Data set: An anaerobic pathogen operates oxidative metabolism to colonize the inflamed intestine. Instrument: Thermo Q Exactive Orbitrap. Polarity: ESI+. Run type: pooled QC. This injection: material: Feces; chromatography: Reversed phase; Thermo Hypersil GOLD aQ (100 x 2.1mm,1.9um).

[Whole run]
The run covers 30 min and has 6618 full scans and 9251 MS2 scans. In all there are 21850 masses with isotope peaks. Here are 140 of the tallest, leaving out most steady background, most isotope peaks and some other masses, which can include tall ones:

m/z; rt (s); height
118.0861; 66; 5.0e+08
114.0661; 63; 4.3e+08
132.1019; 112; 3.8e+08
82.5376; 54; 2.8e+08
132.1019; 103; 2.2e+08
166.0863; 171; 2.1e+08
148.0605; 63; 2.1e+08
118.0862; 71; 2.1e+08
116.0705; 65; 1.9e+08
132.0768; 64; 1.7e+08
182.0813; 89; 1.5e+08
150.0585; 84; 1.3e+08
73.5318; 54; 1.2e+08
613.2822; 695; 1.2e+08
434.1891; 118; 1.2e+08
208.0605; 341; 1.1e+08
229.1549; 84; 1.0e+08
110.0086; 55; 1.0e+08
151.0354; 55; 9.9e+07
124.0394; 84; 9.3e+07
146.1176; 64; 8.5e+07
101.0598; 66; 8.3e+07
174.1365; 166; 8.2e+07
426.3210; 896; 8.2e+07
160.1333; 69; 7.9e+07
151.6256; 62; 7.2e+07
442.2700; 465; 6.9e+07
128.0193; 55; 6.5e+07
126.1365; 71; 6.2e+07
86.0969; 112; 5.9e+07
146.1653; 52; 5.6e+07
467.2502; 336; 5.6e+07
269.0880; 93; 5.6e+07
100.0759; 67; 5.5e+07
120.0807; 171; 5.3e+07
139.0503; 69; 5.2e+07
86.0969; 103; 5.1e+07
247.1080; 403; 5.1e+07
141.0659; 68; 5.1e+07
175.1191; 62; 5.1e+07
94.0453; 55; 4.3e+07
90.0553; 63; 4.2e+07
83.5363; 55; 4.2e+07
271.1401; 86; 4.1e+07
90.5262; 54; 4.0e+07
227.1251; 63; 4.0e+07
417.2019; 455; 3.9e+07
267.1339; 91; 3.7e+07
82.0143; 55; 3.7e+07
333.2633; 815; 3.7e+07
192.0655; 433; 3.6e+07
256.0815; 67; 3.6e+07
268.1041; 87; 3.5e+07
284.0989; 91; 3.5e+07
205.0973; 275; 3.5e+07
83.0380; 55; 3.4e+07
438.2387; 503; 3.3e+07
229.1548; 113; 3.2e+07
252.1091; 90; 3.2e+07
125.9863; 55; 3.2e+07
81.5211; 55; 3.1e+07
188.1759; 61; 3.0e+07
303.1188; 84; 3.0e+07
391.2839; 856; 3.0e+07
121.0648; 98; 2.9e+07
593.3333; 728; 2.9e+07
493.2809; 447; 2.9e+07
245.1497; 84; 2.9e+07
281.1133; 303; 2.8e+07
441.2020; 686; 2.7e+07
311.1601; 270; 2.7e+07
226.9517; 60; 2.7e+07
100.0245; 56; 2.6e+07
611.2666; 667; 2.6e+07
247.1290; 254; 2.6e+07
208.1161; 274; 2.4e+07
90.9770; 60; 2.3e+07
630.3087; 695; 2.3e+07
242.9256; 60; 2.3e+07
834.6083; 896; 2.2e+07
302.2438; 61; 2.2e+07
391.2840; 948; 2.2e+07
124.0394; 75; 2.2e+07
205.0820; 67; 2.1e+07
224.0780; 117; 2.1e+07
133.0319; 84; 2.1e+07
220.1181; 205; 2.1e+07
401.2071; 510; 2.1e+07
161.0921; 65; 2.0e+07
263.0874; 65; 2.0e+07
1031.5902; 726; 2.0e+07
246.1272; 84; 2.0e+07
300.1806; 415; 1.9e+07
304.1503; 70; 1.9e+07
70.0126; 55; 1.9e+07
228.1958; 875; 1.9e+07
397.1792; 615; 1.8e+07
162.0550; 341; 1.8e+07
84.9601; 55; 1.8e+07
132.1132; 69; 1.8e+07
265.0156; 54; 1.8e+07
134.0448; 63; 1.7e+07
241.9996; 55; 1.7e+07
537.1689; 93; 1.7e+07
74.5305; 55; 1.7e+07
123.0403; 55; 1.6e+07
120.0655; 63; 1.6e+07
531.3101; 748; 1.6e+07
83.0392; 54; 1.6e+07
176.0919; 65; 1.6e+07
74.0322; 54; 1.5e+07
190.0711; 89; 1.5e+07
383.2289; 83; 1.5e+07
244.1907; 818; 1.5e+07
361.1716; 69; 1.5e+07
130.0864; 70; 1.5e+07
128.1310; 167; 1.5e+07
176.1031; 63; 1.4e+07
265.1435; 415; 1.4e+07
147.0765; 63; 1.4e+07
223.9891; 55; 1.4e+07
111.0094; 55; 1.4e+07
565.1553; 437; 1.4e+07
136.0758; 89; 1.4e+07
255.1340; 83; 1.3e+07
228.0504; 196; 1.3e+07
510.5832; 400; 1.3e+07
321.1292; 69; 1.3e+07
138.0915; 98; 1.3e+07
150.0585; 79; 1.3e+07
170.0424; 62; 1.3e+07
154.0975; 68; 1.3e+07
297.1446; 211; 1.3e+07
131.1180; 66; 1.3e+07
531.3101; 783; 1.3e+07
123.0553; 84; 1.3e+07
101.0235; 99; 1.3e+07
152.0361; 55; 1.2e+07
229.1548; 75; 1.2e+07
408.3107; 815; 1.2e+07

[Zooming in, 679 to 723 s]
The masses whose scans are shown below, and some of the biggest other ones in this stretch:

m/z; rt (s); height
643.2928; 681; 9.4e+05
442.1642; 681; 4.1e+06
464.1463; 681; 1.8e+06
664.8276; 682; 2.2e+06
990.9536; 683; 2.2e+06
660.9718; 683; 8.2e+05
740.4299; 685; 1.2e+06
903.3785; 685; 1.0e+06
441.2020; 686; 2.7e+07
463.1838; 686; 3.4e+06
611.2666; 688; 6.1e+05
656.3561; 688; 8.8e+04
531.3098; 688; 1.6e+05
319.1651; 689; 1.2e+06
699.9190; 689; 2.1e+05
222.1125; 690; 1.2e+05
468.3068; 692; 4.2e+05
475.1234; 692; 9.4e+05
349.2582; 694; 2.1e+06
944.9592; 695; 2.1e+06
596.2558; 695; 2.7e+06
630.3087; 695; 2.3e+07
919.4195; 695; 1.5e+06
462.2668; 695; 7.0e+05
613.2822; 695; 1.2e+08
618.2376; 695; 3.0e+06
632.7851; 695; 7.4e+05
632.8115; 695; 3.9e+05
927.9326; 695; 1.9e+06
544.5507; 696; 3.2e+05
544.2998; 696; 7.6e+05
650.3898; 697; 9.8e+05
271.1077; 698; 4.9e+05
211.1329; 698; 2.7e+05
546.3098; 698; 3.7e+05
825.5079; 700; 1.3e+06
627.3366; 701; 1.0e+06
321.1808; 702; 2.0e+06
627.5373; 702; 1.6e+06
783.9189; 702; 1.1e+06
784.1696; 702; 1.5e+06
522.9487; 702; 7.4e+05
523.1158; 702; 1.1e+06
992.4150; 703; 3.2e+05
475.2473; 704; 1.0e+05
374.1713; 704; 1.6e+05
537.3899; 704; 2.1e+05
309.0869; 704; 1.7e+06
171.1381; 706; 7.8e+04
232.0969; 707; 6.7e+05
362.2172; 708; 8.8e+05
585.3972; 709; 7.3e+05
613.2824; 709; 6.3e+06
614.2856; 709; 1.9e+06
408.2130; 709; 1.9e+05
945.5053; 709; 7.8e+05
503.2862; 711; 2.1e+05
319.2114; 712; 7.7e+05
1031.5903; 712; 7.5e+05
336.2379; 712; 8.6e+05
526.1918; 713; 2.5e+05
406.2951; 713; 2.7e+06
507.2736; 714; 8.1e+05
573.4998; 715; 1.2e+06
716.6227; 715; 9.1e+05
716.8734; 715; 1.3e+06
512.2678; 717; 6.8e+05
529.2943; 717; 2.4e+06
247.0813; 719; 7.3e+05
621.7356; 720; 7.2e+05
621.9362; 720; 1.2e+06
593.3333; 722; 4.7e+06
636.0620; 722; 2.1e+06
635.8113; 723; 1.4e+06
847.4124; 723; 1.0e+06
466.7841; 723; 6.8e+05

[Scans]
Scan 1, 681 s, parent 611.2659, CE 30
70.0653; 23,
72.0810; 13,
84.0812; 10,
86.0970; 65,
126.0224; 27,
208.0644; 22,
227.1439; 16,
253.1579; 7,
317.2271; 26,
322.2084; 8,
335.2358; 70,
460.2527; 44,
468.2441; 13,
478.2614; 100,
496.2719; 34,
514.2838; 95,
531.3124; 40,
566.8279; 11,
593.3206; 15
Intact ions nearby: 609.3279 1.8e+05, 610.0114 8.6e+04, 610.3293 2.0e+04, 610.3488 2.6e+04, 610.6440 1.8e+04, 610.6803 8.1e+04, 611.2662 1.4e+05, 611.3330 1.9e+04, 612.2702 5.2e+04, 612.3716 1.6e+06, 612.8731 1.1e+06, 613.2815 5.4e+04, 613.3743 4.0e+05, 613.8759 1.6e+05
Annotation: C26H47N2O10S2+; most likely C26H43NO10S2 as [M+NH4]+. No structure assigned. Confidence 0.76.
Peaks: 70.0653 C4H8N+ | 72.0810 C4H10N+ | 84.0812 C5H10N+ | 86.0970 C5H12N+ | 126.0224 C2H8NO3S+ | 208.0644 C7H14NO4S+ | 227.1439 C16H19O+ | 317.2271 C24H29+ | 335.2358 C16H35N2O3S+ | 468.2441 C21H42NO6S2+ (loss of C5H5NO4) | 514.2838 C26H44NO7S+ (loss of H3NO3S)
Structure candidates for C26H43NO10S2 [M+NH4]+, most likely first: CC(CCC(=O)NCCS(=O)(=O)O)C1CCC2C3C(=O)CC4CC(OS(=O)(=O)O)CCC4(C)C3CC(O)C12C (in silico) 0.11 | CC(CCC(=O)NCCS(=O)(=O)O)C1CCC2C3C(O)CC4CC(=O)CCC4(C)C3CC(OS(=O)(=O)O)C12C (in silico) 0.03 | none of these 0.86

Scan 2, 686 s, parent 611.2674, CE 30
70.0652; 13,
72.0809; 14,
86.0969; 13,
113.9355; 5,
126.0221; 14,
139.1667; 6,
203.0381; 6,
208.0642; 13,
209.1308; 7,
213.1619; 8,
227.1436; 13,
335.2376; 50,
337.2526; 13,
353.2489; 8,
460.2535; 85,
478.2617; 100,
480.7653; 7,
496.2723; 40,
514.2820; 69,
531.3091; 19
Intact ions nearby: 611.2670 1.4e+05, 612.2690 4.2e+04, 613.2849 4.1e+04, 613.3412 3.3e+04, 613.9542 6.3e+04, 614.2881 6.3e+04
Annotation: C26H47N2O10S2+; most likely C26H43NO10S2 as [M+NH4]+. No structure assigned. Confidence 0.76.
Peaks: 70.0652 C4H8N+ | 72.0809 C4H10N+ | 86.0969 C5H12N+ | 126.0221 C2H8NO3S+ | 203.0381 C8H11O4S+ | 208.0642 C7H14NO4S+ | 227.1436 C16H19O+ | 353.2489 C24H33O2+ | 460.2535 C22H38NO9+ (loss of C4H9NOS2) | 514.2820 C26H44NO7S+ (loss of H3NO3S) | 531.3091 C26H47N2O7S+ (loss of SO3)
Structure candidates for C26H43NO10S2 [M+NH4]+, most likely first: CC(CCC(=O)NCCS(=O)(=O)O)C1CCC2C3C(=O)CC4CC(OS(=O)(=O)O)CCC4(C)C3CC(O)C12C (in silico) 0.11 | CC(CCC(=O)NCCS(=O)(=O)O)C1CCC2C3C(O)CC4CC(=O)CCC4(C)C3CC(OS(=O)(=O)O)C12C (in silico) 0.03 | none of these 0.86

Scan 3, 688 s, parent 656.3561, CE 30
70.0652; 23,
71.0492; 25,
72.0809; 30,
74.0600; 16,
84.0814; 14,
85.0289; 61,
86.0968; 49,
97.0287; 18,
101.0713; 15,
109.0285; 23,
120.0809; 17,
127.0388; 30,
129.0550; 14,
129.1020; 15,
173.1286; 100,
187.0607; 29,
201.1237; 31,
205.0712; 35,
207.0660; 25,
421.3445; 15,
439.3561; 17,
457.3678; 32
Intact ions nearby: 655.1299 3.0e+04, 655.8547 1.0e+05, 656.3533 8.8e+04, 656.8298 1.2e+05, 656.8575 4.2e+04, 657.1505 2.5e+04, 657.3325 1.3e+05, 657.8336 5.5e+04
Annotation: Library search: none. Formula: undetermined. By mass alone: 173.1286 C8H17N2O2+, 129.1020 C6H13N2O+, 129.0550 C6H9O3+, 127.0388 C6H7O3+, 120.0809 C8H10N+, 109.0285 C6H5O2+, 101.0713 C4H9N2O+, 97.0287 C5H5O2+, 86.0968 C5H12N+, 85.0289 C4H5O2+, 84.0814 C5H10N+, 74.0600 C3H8NO+, 72.0809 C4H10N+, 71.0492 C4H7O+, 70.0652 C4H8N+. Commonly read as 120.0809 (phenylalanine immonium), 86.0968 (leucine or isoleucine immonium), 70.0652 (proline immonium), though other structures fit. The spectrum may be mixed.

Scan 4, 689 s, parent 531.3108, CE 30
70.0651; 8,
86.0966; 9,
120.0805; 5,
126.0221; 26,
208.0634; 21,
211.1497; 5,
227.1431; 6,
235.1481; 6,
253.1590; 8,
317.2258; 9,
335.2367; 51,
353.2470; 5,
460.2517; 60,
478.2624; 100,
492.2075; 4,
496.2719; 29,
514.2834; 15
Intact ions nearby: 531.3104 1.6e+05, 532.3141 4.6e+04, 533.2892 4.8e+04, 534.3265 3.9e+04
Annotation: Elutes with scan 2, whose fragments include this mass, so it may be a piece broken off in the ion source. Without that clue: C26H47N2O7S+; most likely C26H43NO7S as [M+NH4]+. No structure assigned. Confidence 0.97. Likely class: Steroids and steroid derivatives.
Peaks: 70.0651 C4H8N+ | 86.0966 C5H12N+ | 120.0805 C8H10N+ | 126.0221 C2H8NO3S+ | 208.0634 C7H14NO4S+ | 227.1431 C16H19O+ | 460.2517 C26H38NO4S+ | 478.2624 C26H40NO5S+ (loss of 2 H2O + NH3) | 496.2719 C26H42NO6S+ (loss of H2O + NH3) | 514.2834 C26H44NO7S+ (loss of NH3)

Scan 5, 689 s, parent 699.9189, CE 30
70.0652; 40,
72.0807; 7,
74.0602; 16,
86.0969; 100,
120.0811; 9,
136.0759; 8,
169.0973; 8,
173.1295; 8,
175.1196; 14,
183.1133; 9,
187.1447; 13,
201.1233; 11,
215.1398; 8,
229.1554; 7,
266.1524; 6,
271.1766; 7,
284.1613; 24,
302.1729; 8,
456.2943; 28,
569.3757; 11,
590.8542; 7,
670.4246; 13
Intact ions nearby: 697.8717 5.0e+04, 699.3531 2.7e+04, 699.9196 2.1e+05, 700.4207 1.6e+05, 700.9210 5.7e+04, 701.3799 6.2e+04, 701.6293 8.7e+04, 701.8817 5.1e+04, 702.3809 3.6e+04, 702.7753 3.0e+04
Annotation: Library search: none. Formula: undetermined. By mass alone: 169.0973 C8H13N2O2+, 136.0759 C8H10NO+, 120.0811 C8H10N+, 86.0969 C5H12N+, 74.0602 C3H8NO+, 72.0807 C4H10N+, 70.0652 C4H8N+. Commonly read as 86.0969 (leucine or isoleucine immonium), 70.0652 (proline immonium), though other structures fit.

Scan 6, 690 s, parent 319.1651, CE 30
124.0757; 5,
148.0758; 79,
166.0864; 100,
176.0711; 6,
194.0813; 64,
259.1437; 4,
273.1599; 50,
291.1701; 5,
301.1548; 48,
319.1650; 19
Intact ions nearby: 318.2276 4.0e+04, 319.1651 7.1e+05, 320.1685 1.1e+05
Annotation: C17H23N2O4+; most likely C17H22N2O4 as [M+H]+. No structure assigned. Confidence 0.96.
Peaks: 124.0757 C7H10NO+ (loss of C10H13NO3) | 148.0758 C9H10NO+ (loss of C8H13NO3) | 166.0864 C9H12NO2+ (loss of C8H11NO2) | 176.0711 C10H10NO2+ (loss of C7H13NO2) | 194.0813 C10H12NO3+ (loss of C7H11NO) | 259.1437 C15H19N2O2+ (loss of C2H4O2) | 273.1599 C16H21N2O2+ (loss of CH2O2) | 291.1701 C16H23N2O3+ (loss of CO) | 301.1548 C17H21N2O3+ (loss of H2O) | 319.1650 precursor

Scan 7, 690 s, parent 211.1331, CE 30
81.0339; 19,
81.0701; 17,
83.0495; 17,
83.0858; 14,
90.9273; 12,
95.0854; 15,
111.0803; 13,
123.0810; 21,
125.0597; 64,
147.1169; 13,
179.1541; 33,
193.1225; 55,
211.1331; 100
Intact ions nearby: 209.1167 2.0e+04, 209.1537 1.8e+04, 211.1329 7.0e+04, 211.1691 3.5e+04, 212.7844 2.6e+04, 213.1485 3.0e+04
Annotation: C12H19O3+; most likely C12H18O3 as [M+H]+. No structure assigned. Confidence 0.70.
Peaks: 81.0339 C5H5O+ (loss of C7H14O2) | 81.0701 C6H9+ (loss of C6H10O3) | 83.0495 C5H7O+ (loss of C7H12O2) | 83.0858 C6H11+ (loss of C6H8O3) | 95.0854 C7H11+ (loss of C5H8O3) | 111.0803 C7H11O+ (loss of C5H8O2) | 123.0810 C8H11O+ (loss of C4H8O2) | 125.0597 C7H9O2+ (loss of C5H10O) | 147.1169 C11H15+ (loss of CH2O2 + H2O) | 193.1225 C12H17O2+ (loss of H2O) | 211.1331 precursor
Structure candidates for C12H18O3 [M+H]+, most likely first: Koninginin U, CCCC1(O)CCC2=C(CCCC2=O)O1 0.07 | sedanonic acid, CCCCC(=O)C1CCCC=C1C(=O)O 0.06 | Pestatheranone A, CCCC(=O)CCCC1=C(C)C(=O)OC1 0.05 | none of these 0.82

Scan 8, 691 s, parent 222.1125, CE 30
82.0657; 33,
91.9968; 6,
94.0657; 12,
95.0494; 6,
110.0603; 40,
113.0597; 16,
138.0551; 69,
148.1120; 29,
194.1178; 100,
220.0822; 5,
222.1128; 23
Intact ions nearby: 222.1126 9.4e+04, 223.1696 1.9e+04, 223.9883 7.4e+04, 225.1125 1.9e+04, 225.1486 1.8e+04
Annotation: C12H16NO3+; most likely C12H15NO3 as [M+H]+. No structure assigned. Confidence 0.80.
Peaks: 82.0657 C5H8N+ (loss of C7H8O3) | 94.0657 C6H8N+ (loss of C6H8O3) | 95.0494 C6H7O+ (loss of C6H9NO2) | 110.0603 C6H8NO+ (loss of C6H8O2) | 113.0597 C6H9O2+ (loss of C6H7NO) | 138.0551 C7H8NO2+ (loss of C5H8O) | 148.1120 C10H14N+ (loss of C2H2O3) | 194.1178 C11H16NO2+ (loss of CO) | 222.1128 precursor
Structure candidates for C12H15NO3 [M+H]+, most likely first: CCC(C)C1C(=O)OCc2ccc(C=O)n21 0.42 | Cc1ccc(C=O)n1C1C(=O)OC(C)C1C (in silico) 0.03 | none of these 0.55

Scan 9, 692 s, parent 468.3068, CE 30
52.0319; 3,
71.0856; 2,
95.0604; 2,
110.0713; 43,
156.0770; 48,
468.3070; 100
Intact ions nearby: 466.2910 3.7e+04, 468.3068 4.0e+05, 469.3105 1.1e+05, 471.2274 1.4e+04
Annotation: The ion is C24H42N3O6+. Confidence 1.00. Likely class: Carboxylic acids and derivatives.
Peaks: 71.0856 C5H11+ | 95.0604 C5H7N2+ | 110.0713 C5H8N3+ | 156.0770 C6H10N3O2+ | 468.3070 precursor

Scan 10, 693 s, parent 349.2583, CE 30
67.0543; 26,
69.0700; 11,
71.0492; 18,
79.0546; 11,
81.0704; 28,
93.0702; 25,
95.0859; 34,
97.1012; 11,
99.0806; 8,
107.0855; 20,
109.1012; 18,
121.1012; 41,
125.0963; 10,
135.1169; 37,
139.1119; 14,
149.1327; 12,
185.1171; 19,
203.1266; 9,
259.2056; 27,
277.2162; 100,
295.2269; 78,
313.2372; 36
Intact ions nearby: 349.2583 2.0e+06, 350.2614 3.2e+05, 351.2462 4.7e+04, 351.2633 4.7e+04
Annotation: C18H37O6+; most likely C18H36O6 as [M+H]+. No structure assigned. Confidence 0.99.
Peaks: 67.0543 C5H7+ | 69.0700 C5H9+ | 71.0492 C4H7O+ | 79.0546 C6H7+ | 81.0704 C6H9+ | 93.0702 C7H9+ | 95.0859 C7H11+ | 97.1012 C7H13+ | 99.0806 C6H11O+ | 107.0855 C8H11+ | 109.1012 C8H13+ | 121.1012 C9H13+ | 125.0963 C8H13O+ | 135.1169 C10H15+ | 139.1119 C9H15O+ | 149.1327 C11H17+ | 185.1171 C10H17O3+ | 259.2056 C18H27O+ | 277.2162 C18H29O2+ | 295.2269 C18H31O3+ (loss of 3 H2O) | 313.2372 C18H33O4+ (loss of 2 H2O)

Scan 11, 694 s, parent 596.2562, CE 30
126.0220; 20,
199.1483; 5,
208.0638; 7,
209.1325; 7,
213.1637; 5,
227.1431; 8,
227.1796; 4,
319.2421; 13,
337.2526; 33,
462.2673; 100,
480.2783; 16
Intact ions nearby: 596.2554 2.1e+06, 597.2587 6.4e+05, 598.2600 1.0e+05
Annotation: The ion is C26H46NO10S2+.

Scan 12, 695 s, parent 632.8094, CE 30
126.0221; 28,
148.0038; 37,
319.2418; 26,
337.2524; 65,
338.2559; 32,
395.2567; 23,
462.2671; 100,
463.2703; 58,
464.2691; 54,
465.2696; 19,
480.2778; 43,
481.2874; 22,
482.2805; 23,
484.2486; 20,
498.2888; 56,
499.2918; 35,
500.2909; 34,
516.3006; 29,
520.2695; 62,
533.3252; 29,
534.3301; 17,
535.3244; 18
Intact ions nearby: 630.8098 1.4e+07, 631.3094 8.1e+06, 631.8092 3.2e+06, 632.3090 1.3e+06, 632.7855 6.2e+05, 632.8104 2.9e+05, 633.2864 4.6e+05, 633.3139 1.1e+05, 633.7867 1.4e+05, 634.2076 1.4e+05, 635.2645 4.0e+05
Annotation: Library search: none. Formula: undetermined. The spectrum may be mixed.

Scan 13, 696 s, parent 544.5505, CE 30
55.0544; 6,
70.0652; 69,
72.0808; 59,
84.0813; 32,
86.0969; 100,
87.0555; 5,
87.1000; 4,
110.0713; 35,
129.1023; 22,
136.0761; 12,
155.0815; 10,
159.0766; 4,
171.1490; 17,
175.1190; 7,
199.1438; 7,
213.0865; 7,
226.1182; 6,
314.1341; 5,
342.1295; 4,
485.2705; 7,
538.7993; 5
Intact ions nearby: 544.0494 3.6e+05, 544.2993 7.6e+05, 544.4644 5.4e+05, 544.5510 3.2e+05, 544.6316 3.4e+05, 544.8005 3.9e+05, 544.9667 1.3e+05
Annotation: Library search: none. Formula: undetermined. By mass alone: 171.1490 C9H19N2O+, 155.0815 C7H11N2O2+, 136.0761 C8H10NO+, 129.1023 C6H13N2O+, 110.0713 C5H8N3+, 87.0555 C3H7N2O+, 86.0969 C5H12N+, 84.0813 C5H10N+, 72.0808 C4H10N+, 70.0652 C4H8N+, 55.0544 C4H7+. Commonly read as 110.0713 (histidine immonium), 86.0969 (leucine or isoleucine immonium), 84.0813 (lysine or pipecolate immonium), though other structures fit. The spectrum may be mixed.

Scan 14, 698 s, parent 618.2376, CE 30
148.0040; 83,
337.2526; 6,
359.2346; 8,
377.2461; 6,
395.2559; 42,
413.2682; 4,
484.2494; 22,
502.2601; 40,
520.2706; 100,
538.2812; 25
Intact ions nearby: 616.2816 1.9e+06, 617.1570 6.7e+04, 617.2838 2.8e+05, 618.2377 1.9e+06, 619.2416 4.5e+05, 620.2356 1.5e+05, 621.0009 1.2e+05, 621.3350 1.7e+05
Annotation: Appears at about the same time as scan 11, and together they fit one molecule, C26H45NO10S2, as [M+H]+ there and [M+Na]+ here. [M+Na]+ of C26H45NO10S2; a weak lead is 3-Sulfocholyltaurine, CC(CCC(=O)NCCS(=O)(=O)O)C1CCC2C3C(O)CC4CC(OS(=O)(=O)O)CCC4(C)C3CC(O)C12C or something close to it. Confidence 0.52. Likely class: Steroids and steroid derivatives.
Peaks: 337.2526 C24H33O+ | 484.2494 C25H40O7S+• | 502.2601 C25H42O8S+• | 520.2706 C26H43NNaO6S+ (loss of H2O4S) | 538.2812 C26H45NNaO7S+ (loss of SO3)
Structure candidates for C26H45NO10S2 [M+Na]+, most likely first: 3-Sulfocholyltaurine, CC(CCC(=O)NCCS(=O)(=O)O)C1CCC2C3C(O)CC4CC(OS(=O)(=O)O)CCC4(C)C3CC(O)C12C 0.14 | CC(CCC(=O)NCCS(=O)(=O)O)C1CCC2C3C(OS(=O)(=O)O)CC4CC(O)CCC4(C)C3CC(O)C12C 0.09 | CC(CCC(=O)NCCS(=O)(=O)O)C1CCC2C3C(OS(=O)(=O)O)C(O)C4CC(O)CCC4(C)C3CCC12C 0.07 | none of these 0.70

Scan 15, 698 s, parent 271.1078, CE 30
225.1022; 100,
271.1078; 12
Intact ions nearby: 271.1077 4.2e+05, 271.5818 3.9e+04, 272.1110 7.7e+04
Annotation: C15H15N2O3+; most likely C15H14N2O3 as [M+H]+. No structure assigned. Confidence 0.71.
Peaks: 225.1022 C14H13N2O+ (loss of CH2O2) | 271.1078 precursor
Structure candidates for C15H14N2O3 [M+H]+, most likely first: 2-(but-2-ynoylamino)-3-(1H-indol-3-yl)propanoic acid, CC#CC(=O)NC(Cc1c[nH]c2ccccc12)C(=O)O 0.17 | none of these 0.83

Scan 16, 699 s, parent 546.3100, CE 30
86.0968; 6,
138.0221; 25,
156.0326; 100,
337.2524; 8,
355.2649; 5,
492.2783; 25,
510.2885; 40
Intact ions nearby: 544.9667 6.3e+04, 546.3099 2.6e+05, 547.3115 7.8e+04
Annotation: C27H48NO8S+; most likely C27H47NO8S as [M+H]+. No structure assigned. Confidence 0.97. Likely class: Steroids and steroid derivatives.
Peaks: 86.0968 C5H12N+ | 138.0221 C3H8NO3S+ | 156.0326 C3H10NO4S+ | 337.2524 C24H33O+ | 492.2783 C27H42NO5S+ (loss of 3 H2O) | 510.2885 C27H44NO6S+ (loss of 2 H2O)
Structure candidates for C27H47NO8S [M+H]+, most likely first: CC(CCC(=O)NC(CO)CS(=O)(=O)O)C1CCC2C3C(O)C(O)C4CC(O)CCC4(C)C3CCC12C (in silico) 0.19 | CC(CCC(=O)NC(CO)CS(=O)(=O)O)C1CCC2C3C(O)CC4CC(O)CCC4(C)C3CC(O)C12C 0.07 | none of these 0.74

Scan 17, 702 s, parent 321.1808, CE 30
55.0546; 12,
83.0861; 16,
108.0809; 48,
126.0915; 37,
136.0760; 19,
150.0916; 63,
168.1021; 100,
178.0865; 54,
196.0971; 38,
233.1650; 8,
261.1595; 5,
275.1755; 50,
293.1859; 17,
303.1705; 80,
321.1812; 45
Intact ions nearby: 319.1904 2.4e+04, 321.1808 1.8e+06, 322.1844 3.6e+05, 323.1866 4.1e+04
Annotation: C17H25N2O4+; most likely C17H24N2O4 as [M+H]+. No structure assigned. Confidence 0.92.
Peaks: 55.0546 C4H7+ | 83.0861 C6H11+ | 108.0809 C7H10N+ | 126.0915 C7H12NO+ (loss of C10H13NO3) | 136.0760 C8H10NO+ (loss of C9H15NO3) | 150.0916 C9H12NO+ (loss of C8H13NO3) | 168.1021 C9H14NO2+ (loss of C8H11NO2) | 178.0865 C10H12NO2+ (loss of C7H13NO2) | 196.0971 C10H14NO3+ (loss of C7H11NO) | 233.1650 C14H21N2O+ (loss of C3H4O3) | 261.1595 C15H21N2O2+ (loss of C2H4O2) | 275.1755 C16H23N2O2+ (loss of CH2O2) | 293.1859 C16H25N2O3+ (loss of CO) | 303.1705 C17H23N2O3+ (loss of H2O) | 321.1812 precursor

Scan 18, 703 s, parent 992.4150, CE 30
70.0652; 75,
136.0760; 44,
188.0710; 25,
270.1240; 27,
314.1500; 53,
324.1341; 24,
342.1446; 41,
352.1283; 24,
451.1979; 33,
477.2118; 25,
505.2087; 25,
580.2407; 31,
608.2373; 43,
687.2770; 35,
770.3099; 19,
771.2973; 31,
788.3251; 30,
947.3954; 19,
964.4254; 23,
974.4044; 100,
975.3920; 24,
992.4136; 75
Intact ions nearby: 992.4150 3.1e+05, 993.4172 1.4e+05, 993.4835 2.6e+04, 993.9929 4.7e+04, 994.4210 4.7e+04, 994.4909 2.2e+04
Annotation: Tentative: Legumenin (C50H57N9O13, [M+H]+), CC(C)C1NC(=O)C2NC(=O)C(Cc3ccc(O)cc3)NC(=O)C3CCCN3C(=O)C3CC(Oc4ccc(cc4)CC(NC1=O)C(=O)NC(C(C)O)C(=O)NC(C(=O)O)Cc1cn2c2ccccc12)C(=O)N3, or a close isomer.
Peaks: 70.0652 C4H8N+ | 136.0760 C8H10NO+ | 188.0710 C11H10NO2+ | 270.1240 C15H16N3O2+ | 314.1500 C17H20N3O3+ | 342.1446 C18H20N3O4+ | 477.2118 C25H33O9+ | 788.3251 C39H46N7O11+ | 947.3954 C49H55N8O12+ (loss of CH3NO) | 974.4044 C50H56N9O12+ (loss of H2O) | 992.4136 precursor

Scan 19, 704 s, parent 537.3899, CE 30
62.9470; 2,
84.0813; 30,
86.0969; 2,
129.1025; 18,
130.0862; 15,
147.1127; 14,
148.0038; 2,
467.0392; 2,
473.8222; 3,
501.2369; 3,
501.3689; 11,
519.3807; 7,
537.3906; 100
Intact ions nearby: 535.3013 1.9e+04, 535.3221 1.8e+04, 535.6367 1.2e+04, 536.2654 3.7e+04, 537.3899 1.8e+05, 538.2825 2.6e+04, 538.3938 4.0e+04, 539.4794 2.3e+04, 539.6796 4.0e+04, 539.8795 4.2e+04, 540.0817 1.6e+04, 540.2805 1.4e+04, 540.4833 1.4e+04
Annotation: C30H53N2O6+; most likely C30H52N2O6 as [M+H]+. No structure assigned. Confidence 0.95. Likely class: Steroids and steroid derivatives.
Peaks: 84.0813 C5H10N+ | 86.0969 C5H12N+ | 129.1025 C6H13N2O+ | 130.0862 C6H12NO2+ | 147.1127 C6H15N2O2+ | 501.3689 C30H49N2O4+ (loss of 2 H2O) | 519.3807 C30H51N2O5+ (loss of H2O) | 537.3906 precursor
Structure candidates for C30H52N2O6 [M+H]+, most likely first: Lys-bMCA, CC(CCC(=O)NC(CCCCN)C(=O)O)C1CCC2C3C(O)C(O)C4CC(O)CCC4(C)C3CCC12C (in silico) 0.07 | Lys-CA, CC(CCC(=O)NC(CCCCN)C(=O)O)C1CCC2C3C(O)CC4CC(O)CCC4(C)C3CC(O)C12C 0.05 | none of these 0.88

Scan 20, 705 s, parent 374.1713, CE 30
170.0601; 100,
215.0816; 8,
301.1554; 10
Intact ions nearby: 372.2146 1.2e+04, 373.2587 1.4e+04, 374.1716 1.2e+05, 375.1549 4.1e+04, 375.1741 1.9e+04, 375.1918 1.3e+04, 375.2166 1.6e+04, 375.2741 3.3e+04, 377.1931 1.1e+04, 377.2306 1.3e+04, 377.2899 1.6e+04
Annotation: C19H24N3O5+; most likely C19H23N3O5 as [M+H]+. No structure assigned. Confidence 0.72.
Peaks: 170.0601 C11H8NO+ | 215.0816 C12H11N2O2+ (loss of C7H13NO3) | 301.1554 C17H21N2O3+ (loss of C2H3NO2)

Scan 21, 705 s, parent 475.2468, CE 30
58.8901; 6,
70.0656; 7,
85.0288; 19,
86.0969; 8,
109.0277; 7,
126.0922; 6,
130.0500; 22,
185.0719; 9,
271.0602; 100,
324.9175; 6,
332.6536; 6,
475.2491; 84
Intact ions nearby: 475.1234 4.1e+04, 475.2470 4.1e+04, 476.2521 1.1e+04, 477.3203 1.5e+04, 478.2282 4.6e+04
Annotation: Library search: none. Candidate ion formulas, none certain: C22H39N2O7S+, score 0.09. By mass alone: 130.0500 C5H8NO3+, 86.0969 C5H12N+, 85.0288 C4H5O2+, 70.0656 C4H8N+. The spectrum may be mixed.

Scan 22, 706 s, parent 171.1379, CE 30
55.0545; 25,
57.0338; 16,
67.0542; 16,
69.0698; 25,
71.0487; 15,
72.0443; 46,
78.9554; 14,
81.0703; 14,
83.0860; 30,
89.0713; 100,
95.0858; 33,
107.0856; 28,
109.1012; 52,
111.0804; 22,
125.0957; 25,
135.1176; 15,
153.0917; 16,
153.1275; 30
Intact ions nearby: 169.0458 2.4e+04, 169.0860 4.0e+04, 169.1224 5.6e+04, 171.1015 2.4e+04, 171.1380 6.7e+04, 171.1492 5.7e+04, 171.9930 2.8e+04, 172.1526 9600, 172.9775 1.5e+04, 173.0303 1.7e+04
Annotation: C10H19O2+; most likely C10H18O2 as [M+H]+. No structure assigned. Confidence 0.93. The spectrum may be mixed.
Peaks: 55.0545 C4H7+ (loss of C6H12O2) | 57.0338 C3H5O+ (loss of C7H14O) | 67.0542 C5H7+ (loss of C5H12O2) | 69.0698 C5H9+ (loss of C5H10O2) | 71.0487 C4H7O+ (loss of C6H12O) | 81.0703 C6H9+ (loss of C4H10O2) | 83.0860 C6H11+ (loss of C4H8O2) | 95.0858 C7H11+ (loss of C3H8O2) | 107.0856 C8H11+ | 109.1012 C8H13+ (loss of C2H6O2) | 111.0804 C7H11O+ (loss of C3H8O) | 125.0957 C8H13O+ (loss of C2H6O) | 135.1176 C10H15+ (loss of 2 H2O) | 153.1275 C10H17O+ (loss of H2O)
Structure candidates for C10H18O2 [M+H]+, most likely first: 3-hexenyl butyrate, CCC=CCCOC(=O)CCC 0.23 | delta-Decalactone, CCCCCC1CCCC(=O)O1 0.10 | Citronellic acid, CC(C)=CCCC(C)CC(=O)O 0.06 | 3Z-Hexenyl isobutyrate, CCC=CCCOC(=O)C(C)C 0.04 | none of these 0.57

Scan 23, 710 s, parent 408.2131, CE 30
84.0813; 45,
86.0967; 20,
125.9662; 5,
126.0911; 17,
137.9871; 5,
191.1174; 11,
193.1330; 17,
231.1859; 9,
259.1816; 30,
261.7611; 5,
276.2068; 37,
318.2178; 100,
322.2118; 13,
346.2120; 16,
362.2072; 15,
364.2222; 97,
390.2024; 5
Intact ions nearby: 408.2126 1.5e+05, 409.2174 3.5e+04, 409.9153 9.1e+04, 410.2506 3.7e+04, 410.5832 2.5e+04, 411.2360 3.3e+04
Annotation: C20H30N3O6+; most likely C20H29N3O6 as [M+H]+. No structure assigned. Confidence 0.84.
Peaks: 84.0813 C5H10N+ | 86.0967 C5H12N+ | 126.0911 C7H12NO+ | 191.1174 C11H15N2O+ | 193.1330 C11H17N2O+ | 231.1859 C15H23N2+ (loss of C5H7NO6) | 259.1816 C16H23N2O+ (loss of C4H7NO5) | 276.2068 C16H26N3O+ (loss of C4H4O5) | 318.2178 C18H28N3O2+ (loss of C2H2O4) | 322.2118 C17H28N3O3+ (loss of C3H2O3) | 346.2120 C19H28N3O3+ (loss of CH2O3) | 362.2072 C19H28N3O4+ (loss of CH2O2) | 364.2222 C19H30N3O4+ (loss of CO2) | 390.2024 C20H28N3O5+ (loss of H2O)

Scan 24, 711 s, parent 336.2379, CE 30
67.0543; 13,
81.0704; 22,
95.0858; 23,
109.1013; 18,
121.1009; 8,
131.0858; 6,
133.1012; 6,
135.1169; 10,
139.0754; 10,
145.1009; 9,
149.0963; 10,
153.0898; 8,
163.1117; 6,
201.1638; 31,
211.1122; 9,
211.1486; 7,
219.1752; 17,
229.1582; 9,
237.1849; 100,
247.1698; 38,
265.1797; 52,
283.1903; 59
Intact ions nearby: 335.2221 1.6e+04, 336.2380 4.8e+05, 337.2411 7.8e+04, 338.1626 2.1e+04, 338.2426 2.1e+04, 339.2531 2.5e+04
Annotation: C16H34NO6+; most likely C16H30O6 as [M+NH4]+. No structure assigned. Confidence 0.90. Likely class: Fatty Acyls.
Peaks: 67.0543 C5H7+ | 81.0704 C6H9+ | 95.0858 C7H11+ | 109.1013 C8H13+ | 121.1009 C9H13+ | 131.0858 C10H11+ | 133.1012 C10H13+ | 135.1169 C10H15+ | 139.0754 C8H11O2+ | 145.1009 C11H13+ | 149.0963 C10H13O+ | 163.1117 C11H15O+ | 201.1638 C15H21+ | 219.1752 C15H23O+ | 237.1849 C15H25O2+ | 247.1698 C16H23O2+ | 265.1797 C16H25O3+ | 283.1903 C16H27O4+ (loss of 2 H2O + NH3)
Structure candidates for C16H30O6 [M+NH4]+, most likely first: 7,8-dihydroxyhexadecanedioic acid, O=C(O)CCCCCCCC(O)C(O)CCCCCC(=O)O 0.14 | none of these 0.86

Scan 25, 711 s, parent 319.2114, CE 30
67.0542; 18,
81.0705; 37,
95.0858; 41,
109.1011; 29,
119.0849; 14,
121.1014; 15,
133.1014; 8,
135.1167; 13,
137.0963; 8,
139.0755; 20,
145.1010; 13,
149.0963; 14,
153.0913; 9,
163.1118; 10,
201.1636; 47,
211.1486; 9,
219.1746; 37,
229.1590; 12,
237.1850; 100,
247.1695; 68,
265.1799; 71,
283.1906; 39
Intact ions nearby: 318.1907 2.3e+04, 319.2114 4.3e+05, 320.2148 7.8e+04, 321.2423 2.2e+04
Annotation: Elutes with scan 24, and together they fit one molecule, C16H30O6, as [M+NH4]+ there and [M+H]+ here. So this ion is probably C16H31O6+.
Peaks: 67.0542 C5H7+ | 81.0705 C6H9+ | 95.0858 C7H11+ | 109.1011 C8H13+ | 119.0849 C9H11+ | 121.1014 C9H13+ | 133.1014 C10H13+ | 135.1167 C10H15+ | 137.0963 C9H13O+ | 139.0755 C8H11O2+ | 145.1010 C11H13+ | 149.0963 C10H13O+ | 153.0913 C9H13O2+ | 163.1118 C11H15O+ | 201.1636 C15H21+ | 219.1746 C15H23O+ | 229.1590 C16H21O+ | 237.1850 C15H25O2+ | 247.1695 C16H23O2+ | 265.1799 C16H25O3+ (loss of 3 H2O) | 283.1906 C16H27O4+ (loss of 2 H2O)
Structure candidates for C16H30O6 [M+H]+, most likely first: 7,8-dihydroxyhexadecanedioic acid, O=C(O)CCCCCCCC(O)C(O)CCCCCC(=O)O 0.23 | none of these 0.77

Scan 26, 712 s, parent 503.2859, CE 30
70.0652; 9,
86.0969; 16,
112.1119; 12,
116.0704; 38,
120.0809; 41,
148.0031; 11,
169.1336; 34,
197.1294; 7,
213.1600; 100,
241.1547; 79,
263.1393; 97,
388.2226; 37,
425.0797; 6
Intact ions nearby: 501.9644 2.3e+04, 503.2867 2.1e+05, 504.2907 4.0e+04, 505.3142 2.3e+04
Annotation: The ion is C26H39N4O6+. Confidence 0.96.
Peaks: 70.0652 C4H8N+ | 86.0969 C5H12N+ | 112.1119 C7H14N+ | 116.0704 C5H10NO2+ | 120.0809 C8H10N+ | 169.1336 C9H17N2O+ | 197.1294 C10H17N2O2+ | 213.1600 C11H21N2O2+ | 241.1547 C12H21N2O3+ | 263.1393 C14H19N2O3+ | 388.2226 C21H30N3O4+ (loss of C5H9NO2)

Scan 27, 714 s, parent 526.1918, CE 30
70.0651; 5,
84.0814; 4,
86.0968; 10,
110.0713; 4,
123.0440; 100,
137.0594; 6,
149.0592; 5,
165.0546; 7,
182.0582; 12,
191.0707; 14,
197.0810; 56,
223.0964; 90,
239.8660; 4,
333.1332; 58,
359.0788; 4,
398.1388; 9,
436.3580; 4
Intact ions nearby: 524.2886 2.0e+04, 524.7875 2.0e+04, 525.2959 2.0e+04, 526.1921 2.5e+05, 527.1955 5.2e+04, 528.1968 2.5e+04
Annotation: C24H32NO12+; most likely C24H28O12 as [M+NH4]+. No structure assigned. Confidence 0.93.
Peaks: 123.0440 C7H7O2+ | 137.0594 C8H9O2+ | 149.0592 C9H9O2+ | 165.0546 C9H9O3+ | 182.0582 C9H10O4+• | 191.0707 C11H11O3+ | 197.0810 C10H13O4+ | 223.0964 C12H15O4+ | 333.1332 C18H21O6+ (loss of C6H11NO6)

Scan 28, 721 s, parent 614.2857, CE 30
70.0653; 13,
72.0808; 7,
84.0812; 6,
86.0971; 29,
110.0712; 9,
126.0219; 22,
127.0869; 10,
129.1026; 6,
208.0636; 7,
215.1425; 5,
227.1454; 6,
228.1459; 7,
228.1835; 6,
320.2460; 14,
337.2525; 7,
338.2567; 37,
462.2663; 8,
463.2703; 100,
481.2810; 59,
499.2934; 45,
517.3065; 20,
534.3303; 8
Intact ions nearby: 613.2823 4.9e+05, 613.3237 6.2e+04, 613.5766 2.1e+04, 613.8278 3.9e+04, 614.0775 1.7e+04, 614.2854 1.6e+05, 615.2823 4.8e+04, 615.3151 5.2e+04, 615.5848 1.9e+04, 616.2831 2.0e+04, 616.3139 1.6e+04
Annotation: The ion is C26H49N2O10S2+. Confidence 0.92. Likely class: Steroids and steroid derivatives. The selected precursor is its M+1 isotope peak.

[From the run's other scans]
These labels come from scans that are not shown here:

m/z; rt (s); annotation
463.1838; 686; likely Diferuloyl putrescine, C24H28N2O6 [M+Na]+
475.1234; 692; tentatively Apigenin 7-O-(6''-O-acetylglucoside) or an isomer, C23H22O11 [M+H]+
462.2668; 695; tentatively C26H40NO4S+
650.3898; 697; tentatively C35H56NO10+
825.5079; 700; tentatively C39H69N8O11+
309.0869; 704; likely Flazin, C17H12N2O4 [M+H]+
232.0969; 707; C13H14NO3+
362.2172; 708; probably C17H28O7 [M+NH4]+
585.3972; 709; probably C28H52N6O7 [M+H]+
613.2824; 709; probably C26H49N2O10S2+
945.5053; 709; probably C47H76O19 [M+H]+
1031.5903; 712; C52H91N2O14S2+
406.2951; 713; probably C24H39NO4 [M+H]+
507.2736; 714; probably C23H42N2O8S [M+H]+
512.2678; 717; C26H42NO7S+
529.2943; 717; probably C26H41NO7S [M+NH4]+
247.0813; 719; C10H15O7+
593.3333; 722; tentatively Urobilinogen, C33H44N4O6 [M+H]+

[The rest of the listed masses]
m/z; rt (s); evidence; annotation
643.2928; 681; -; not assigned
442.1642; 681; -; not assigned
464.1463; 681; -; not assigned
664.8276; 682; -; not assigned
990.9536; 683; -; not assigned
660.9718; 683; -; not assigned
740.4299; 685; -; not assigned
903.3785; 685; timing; probably [2M+Na]+ of the molecule that gives 463.1838 (likely Diferuloyl putrescine)
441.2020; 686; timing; probably [M+H]+ of the molecule that gives 463.1838 (likely Diferuloyl putrescine)
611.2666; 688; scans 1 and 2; probably C26H43NO10S2 [M+NH4]+
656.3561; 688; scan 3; not assigned
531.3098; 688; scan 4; probably C26H43NO7S [M+NH4]+
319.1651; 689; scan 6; probably C17H22N2O4 [M+H]+
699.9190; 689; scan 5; not assigned
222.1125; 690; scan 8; probably C12H15NO3 [M+H]+
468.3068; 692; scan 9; C24H42N3O6+
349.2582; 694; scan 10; probably C18H36O6 [M+H]+
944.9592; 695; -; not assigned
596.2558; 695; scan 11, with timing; probably [M+H]+ of the molecule that gives 618.2376 (tentatively 3-Sulfocholyltaurine or an isomer)
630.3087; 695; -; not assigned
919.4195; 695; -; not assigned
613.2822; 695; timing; probably [M+NH4]+ of the molecule that gives 618.2376 (tentatively 3-Sulfocholyltaurine or an isomer)
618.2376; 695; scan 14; tentatively 3-Sulfocholyltaurine or an isomer, C26H45NO10S2 [M+Na]+
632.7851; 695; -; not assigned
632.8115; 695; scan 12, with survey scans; probably an isotope peak of 630.3087
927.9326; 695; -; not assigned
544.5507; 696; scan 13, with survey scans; probably an isotope peak of 544.0491
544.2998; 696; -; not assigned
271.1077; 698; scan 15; probably C15H14N2O3 [M+H]+
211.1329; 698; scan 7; probably C12H18O3 [M+H]+
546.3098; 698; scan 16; probably C27H47NO8S [M+H]+
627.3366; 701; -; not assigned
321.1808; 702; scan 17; probably C17H24N2O4 [M+H]+
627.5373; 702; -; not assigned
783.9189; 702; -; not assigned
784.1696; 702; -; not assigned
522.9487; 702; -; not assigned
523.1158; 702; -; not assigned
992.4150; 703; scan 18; tentatively Legumenin or an isomer, C50H57N9O13 [M+H]+
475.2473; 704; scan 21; not assigned
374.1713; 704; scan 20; probably C19H23N3O5 [M+H]+
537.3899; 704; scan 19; probably C30H52N2O6 [M+H]+
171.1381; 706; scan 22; probably C10H18O2 [M+H]+ (the spectrum may be mixed)
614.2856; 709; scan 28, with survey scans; probably an isotope peak of 613.2824
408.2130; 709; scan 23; probably C20H29N3O6 [M+H]+
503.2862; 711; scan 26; C26H39N4O6+
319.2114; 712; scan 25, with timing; probably [M+H]+ of the molecule that gives 336.2379 (C16H30O6)
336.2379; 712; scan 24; probably C16H30O6 [M+NH4]+
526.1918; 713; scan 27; probably C24H28O12 [M+NH4]+
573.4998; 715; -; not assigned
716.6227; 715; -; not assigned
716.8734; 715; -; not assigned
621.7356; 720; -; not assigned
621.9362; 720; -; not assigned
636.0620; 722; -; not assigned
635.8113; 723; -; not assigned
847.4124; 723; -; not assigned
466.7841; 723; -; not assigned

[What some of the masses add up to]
- At 686 s, 3 masses probably come from one molecule, likely Diferuloyl putrescine (C24H28N2O6): 463.1838 [M+Na]+, 441.2020 [M+H]+ and 903.3785 [2M+Na]+.
- At 695 s, 3 masses probably come from one molecule, tentatively 3-Sulfocholyltaurine or an isomer (C26H45NO10S2): 618.2376 [M+Na]+, 596.2558 [M+H]+ and 613.2822 [M+NH4]+.
- At 712 s, 2 masses probably come from one molecule, C16H30O6: 336.2379 [M+NH4]+ and 319.2114 [M+H]+.